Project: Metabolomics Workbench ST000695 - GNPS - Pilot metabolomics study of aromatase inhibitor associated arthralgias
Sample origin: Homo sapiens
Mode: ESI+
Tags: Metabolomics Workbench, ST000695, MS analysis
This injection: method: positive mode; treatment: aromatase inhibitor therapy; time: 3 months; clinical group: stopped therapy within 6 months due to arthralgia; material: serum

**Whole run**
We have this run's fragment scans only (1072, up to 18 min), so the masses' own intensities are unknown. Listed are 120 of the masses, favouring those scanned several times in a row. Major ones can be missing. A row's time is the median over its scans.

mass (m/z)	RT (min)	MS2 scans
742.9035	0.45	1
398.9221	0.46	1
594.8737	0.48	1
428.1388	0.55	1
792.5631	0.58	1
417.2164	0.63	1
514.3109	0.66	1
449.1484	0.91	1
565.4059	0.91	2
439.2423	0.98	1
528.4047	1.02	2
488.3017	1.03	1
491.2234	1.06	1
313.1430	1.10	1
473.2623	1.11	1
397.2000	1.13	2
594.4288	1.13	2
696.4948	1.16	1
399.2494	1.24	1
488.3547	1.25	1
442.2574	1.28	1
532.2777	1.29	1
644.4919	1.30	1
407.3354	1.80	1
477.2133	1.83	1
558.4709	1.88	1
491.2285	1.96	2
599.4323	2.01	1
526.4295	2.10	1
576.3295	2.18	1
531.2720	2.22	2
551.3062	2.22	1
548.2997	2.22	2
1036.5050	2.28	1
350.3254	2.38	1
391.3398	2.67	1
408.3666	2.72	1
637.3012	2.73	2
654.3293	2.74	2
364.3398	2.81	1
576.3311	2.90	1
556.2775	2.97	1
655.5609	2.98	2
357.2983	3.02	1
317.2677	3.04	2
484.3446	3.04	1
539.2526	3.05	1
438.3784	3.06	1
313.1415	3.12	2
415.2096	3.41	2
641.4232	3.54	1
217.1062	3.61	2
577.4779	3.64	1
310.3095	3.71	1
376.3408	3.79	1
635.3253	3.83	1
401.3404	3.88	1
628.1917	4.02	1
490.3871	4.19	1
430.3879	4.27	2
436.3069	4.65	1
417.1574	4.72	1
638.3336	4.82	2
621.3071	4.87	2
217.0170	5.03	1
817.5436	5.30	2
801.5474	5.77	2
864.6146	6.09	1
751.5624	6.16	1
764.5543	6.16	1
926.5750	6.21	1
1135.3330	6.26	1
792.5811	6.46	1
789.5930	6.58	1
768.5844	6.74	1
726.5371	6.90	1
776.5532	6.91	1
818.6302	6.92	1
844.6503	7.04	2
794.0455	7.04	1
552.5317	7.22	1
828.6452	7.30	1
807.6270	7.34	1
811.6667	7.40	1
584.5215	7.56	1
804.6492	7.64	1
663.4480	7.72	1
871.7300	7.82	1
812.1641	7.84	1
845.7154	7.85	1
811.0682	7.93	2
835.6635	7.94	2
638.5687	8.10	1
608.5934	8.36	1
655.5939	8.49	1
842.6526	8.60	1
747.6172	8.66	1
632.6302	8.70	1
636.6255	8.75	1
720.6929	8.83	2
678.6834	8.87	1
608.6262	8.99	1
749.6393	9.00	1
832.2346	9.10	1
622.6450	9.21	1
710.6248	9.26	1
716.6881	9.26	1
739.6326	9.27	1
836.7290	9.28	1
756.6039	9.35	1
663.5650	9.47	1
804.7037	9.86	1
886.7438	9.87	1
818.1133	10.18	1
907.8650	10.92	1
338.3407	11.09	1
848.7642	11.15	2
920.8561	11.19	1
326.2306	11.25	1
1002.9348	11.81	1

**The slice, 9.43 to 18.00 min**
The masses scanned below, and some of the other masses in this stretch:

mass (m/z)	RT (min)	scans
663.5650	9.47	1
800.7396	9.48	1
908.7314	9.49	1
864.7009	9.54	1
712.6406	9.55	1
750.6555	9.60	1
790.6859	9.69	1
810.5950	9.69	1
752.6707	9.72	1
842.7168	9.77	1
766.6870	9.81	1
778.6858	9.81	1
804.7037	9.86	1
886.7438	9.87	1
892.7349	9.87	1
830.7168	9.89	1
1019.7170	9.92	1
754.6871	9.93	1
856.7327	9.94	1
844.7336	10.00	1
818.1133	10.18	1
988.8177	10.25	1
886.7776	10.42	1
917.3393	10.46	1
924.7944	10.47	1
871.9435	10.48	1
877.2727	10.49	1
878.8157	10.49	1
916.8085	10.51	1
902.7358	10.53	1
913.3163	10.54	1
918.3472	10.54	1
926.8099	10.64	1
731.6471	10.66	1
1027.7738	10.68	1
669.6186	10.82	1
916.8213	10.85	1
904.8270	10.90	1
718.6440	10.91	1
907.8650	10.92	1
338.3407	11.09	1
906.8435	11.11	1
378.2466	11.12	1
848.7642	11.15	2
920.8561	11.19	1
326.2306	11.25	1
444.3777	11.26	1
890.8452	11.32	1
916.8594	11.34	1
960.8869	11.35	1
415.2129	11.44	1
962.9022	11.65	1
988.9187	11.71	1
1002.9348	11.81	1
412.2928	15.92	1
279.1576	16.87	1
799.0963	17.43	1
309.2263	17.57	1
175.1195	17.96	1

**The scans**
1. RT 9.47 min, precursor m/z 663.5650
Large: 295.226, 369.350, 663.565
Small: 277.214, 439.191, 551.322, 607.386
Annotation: Ranked ion formulas (unconfirmed): C43H76NaO3+ 0.08.

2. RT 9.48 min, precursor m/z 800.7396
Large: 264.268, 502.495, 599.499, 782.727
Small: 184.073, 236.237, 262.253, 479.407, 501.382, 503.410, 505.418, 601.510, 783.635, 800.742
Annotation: Ion formula probably C52H98NO4+. This scan alone may not settle the call.

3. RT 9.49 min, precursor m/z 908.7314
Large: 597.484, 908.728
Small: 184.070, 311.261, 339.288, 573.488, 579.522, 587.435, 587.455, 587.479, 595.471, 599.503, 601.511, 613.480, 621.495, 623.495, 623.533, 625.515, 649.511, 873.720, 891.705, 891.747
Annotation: Composition C57H98NO7+; not identified further. Likely class: Glycerolipids.
Peaks:
- 908.728 C57H98NO7+ (precursor)
- 891.705 C57H95O7+ loss of NH3
- 649.511 C42H67NO4+•
- 623.495 C40H65NO4+•
- 613.480 C39H65O5+
- 599.503 C39H67O4+
- 573.488 C37H65O4+
- 339.288 C21H39O3+
- 311.261 C22H33N+•

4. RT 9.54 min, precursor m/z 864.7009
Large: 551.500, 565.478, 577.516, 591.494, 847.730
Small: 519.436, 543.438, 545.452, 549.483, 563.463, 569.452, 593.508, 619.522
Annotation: Composition C55H94NO6+; not identified further. This scan alone may not settle the call.

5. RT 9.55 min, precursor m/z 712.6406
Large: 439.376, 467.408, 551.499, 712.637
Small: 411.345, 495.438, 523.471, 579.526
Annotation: [M+NH4]+ of TG 40:0, C43H82O6 (rule-based lipid annotation). Only the total of carbons and double bonds is known.
Peaks:
- 712.637 C43H86NO6+ (precursor)
- 523.471 C33H63O4+
- 467.408 C29H55O4+
- 439.376 C27H51O4+

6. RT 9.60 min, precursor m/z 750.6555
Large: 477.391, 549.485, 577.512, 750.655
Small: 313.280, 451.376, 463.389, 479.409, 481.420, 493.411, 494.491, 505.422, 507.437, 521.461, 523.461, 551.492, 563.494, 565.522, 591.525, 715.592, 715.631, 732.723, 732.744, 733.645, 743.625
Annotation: Level 3: TG 43:2 | C46H84O6 | [M+NH4]+. Only the total of carbons and double bonds is known.
Peaks:
- 750.655 C46H88NO6+ (precursor)
- 565.522 C36H69O4+
- 549.485 C35H65O4+
- 494.491 C32H64NO2+
- 479.409 C30H55O4+
- 477.391 C30H53O4+

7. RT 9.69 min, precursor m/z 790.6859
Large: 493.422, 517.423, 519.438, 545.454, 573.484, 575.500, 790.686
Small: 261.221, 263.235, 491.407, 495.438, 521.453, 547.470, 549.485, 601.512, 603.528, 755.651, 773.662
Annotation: [M+NH4]+ of TG 46:3, C49H88O6 (rule-based lipid annotation). Sum composition; the individual chains are not resolved.
Peaks:
- 790.686 C49H92NO6+ (precursor)
- 773.662 C49H89O6+ loss of NH3
- 755.651 C49H87O5+ loss of H2O + NH3
- 547.470 C35H63O4+
- 545.454 C35H61O4+
- 517.423 C33H57O4+

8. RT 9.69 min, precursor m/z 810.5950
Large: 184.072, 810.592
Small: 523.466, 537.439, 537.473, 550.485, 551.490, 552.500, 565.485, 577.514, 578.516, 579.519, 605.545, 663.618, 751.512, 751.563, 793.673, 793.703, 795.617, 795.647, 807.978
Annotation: Fragments are those of a phosphatidylcholine. Mass fits PC 38:4, C46H84NO8P, as [M+H]+.
Peaks:
- 810.592 C46H85NO8P+ (precursor)
- 751.563 C44H80O7P+ loss of C2H5NO
- 578.516 C36H68NO4+
- 565.485 C35H65O5+
- 552.500 C34H66NO4+
- 550.485 C34H64NO4+

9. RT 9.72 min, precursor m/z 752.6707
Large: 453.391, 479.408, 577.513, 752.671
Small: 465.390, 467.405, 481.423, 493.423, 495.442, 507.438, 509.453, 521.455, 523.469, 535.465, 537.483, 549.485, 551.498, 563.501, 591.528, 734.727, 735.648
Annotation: Lipid: TG 43:1 (C46H86O6, [M+NH4]+). Only the total of carbons and double bonds is known.
Peaks:
- 752.671 C46H90NO6+ (precursor)
- 563.501 C36H67O4+
- 549.485 C35H65O4+
- 521.455 C33H61O4+
- 495.442 C31H59O4+
- 493.423 C31H57O4+
- 481.423 C30H57O4+
- 479.408 C30H55O4+

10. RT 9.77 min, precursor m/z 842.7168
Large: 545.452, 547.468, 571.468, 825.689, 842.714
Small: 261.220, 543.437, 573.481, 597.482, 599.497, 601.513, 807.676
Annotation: Level 4: C53H96NO6+.
Peaks:
- 261.220 C18H29O+

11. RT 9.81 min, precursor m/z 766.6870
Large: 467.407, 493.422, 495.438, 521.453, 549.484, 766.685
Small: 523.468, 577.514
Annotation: [M+NH4]+ of TG 44:1, C47H88O6 (rule-based lipid annotation). Sum composition; the individual chains are not resolved.

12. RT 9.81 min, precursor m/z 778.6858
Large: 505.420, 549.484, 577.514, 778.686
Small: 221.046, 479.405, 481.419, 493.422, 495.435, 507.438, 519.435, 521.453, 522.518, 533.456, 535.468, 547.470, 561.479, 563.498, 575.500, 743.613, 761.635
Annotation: triacylglycerol; TG 45:2; C48H88O6; [M+NH4]+. Only the total of carbons and double bonds is known.
Peaks:
- 778.686 C48H92NO6+ (precursor)
- 547.470 C35H63O4+
- 533.456 C34H61O4+

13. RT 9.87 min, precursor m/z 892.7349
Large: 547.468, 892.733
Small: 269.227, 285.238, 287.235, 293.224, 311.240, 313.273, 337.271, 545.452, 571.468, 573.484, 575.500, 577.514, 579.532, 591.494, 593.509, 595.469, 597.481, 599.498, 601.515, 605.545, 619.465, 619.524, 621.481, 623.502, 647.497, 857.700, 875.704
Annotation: Level 4: C57H98NO6+.
Peaks:
- 892.733 C57H98NO6+ (precursor)
- 857.700 C57H93O5+ loss of H2O + NH3
- 579.532 C37H71O4+
- 575.500 C37H67O4+

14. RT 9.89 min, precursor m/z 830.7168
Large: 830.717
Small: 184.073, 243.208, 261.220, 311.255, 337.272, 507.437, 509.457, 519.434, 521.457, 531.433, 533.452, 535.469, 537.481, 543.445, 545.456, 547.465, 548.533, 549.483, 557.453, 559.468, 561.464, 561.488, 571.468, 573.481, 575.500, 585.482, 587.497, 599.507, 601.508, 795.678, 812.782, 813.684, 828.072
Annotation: Formula only (level 4): ion C52H96NO6+; adduct uncertain.
Peaks:
- 830.717 C52H96NO6+ (precursor)
- 601.508 C38H67NO4+•
- 599.507 C39H67O4+
- 561.488 C36H65O4+
- 545.456 C35H61O4+
- 521.457 C33H61O4+
- 509.457 C32H61O4+
- 337.272 C21H37O3+
- 261.220 C18H29O+

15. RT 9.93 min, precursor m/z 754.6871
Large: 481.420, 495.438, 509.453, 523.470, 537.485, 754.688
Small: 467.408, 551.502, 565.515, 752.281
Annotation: [M+NH4]+ of TG 43:0, C46H88O6 (rule-based lipid annotation).
Peaks:
- 754.688 C46H92NO6+ (precursor)
- 551.502 C35H67O4+
- 537.485 C34H65O4+
- 523.470 C33H63O4+
- 495.438 C31H59O4+
- 467.408 C29H55O4+

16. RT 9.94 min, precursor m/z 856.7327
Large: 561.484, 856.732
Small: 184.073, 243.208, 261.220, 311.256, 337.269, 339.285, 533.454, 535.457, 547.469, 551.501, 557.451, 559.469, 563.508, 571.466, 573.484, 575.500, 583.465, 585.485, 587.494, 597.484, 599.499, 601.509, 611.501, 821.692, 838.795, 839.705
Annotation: Level 4: C54H98NO6+.
Peaks:
- 856.732 C54H98NO6+ (precursor)
- 551.501 C35H67O4+

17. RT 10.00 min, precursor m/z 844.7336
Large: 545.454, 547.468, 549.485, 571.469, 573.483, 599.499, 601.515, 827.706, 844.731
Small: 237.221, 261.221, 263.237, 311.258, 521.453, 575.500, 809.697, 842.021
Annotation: Level 3: TG 50:4 | C53H94O6 | [M+NH4]+. Only the total of carbons and double bonds is known.
Peaks:
- 844.731 C53H98NO6+ (precursor)
- 545.454 C35H61O4+
- 263.237 C18H31O+
- 261.221 C18H29O+

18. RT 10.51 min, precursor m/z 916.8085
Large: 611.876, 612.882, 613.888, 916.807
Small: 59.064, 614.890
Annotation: Ion formula probably C58H108NO6+. What was isolated is the M+2 isotope of that ion.

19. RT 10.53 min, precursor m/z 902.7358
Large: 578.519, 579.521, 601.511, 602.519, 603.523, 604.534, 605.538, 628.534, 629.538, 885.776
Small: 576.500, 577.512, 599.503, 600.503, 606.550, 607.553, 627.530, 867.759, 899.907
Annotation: Ion formula probably C55H100NO8+.
Peaks:
- 629.538 C37H73O7+
- 628.534 C40H70NO4+
- 605.538 C35H73O7+
- 604.534 C38H70NO4+
- 601.511 C38H67NO4+•
- 600.503 C38H66NO4+
- 599.503 C39H67O4+
- 576.500 C36H66NO4+

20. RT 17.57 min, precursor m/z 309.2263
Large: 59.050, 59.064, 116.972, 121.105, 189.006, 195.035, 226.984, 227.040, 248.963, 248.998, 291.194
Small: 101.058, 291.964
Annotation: Ion formula probably C15H33O6+. The call may need more than this one scan.

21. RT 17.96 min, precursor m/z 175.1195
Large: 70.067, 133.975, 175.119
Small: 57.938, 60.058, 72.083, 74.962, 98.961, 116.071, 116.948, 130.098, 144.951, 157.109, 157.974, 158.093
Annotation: Precursor loses NH3 to 158.093. Small ions: 116.071 C5H10NO2+.

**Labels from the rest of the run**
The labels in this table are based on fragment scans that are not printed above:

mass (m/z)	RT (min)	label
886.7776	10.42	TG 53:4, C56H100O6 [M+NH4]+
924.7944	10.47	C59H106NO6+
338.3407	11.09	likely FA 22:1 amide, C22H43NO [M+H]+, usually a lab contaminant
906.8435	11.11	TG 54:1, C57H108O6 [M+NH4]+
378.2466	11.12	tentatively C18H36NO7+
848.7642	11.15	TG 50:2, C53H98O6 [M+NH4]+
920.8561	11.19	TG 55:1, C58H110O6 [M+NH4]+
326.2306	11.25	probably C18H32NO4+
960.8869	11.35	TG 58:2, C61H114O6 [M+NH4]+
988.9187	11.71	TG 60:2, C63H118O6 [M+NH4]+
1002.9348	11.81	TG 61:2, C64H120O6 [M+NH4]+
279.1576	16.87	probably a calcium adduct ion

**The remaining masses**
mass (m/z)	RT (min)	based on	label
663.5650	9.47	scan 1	no label
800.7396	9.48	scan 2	tentatively C52H98NO4+
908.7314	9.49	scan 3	C57H98NO7+
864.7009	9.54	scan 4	probably C55H94NO6+
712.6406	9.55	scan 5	TG 40:0, C43H82O6 [M+NH4]+
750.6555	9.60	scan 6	TG 43:2, C46H84O6 [M+NH4]+
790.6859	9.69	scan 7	TG 46:3, C49H88O6 [M+NH4]+
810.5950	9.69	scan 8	PC 38:4, C46H84NO8P [M+H]+
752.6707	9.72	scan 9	TG 43:1, C46H86O6 [M+NH4]+
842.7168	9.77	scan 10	C53H96NO6+
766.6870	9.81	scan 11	TG 44:1, C47H88O6 [M+NH4]+
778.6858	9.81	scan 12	TG 45:2, C48H88O6 [M+NH4]+
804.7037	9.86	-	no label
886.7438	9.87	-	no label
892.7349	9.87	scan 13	C57H98NO6+
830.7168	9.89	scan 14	C52H96NO6+
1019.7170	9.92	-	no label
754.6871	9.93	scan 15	TG 43:0, C46H88O6 [M+NH4]+
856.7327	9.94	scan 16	C54H98NO6+
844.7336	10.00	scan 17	TG 50:4, C53H94O6 [M+NH4]+
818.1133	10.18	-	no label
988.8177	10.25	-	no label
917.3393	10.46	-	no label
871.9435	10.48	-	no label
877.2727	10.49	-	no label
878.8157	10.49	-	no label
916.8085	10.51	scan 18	perhaps an isotope peak of C58H108NO6+
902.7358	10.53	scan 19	tentatively C55H100NO8+
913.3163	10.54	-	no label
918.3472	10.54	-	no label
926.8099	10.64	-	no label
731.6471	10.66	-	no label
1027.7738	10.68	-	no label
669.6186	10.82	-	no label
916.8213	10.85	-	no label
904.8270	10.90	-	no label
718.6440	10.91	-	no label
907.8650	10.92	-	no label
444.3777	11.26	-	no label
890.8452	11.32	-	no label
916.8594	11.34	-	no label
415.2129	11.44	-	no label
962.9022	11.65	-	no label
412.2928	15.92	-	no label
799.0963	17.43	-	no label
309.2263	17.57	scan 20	tentatively C15H33O6+
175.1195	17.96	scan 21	no label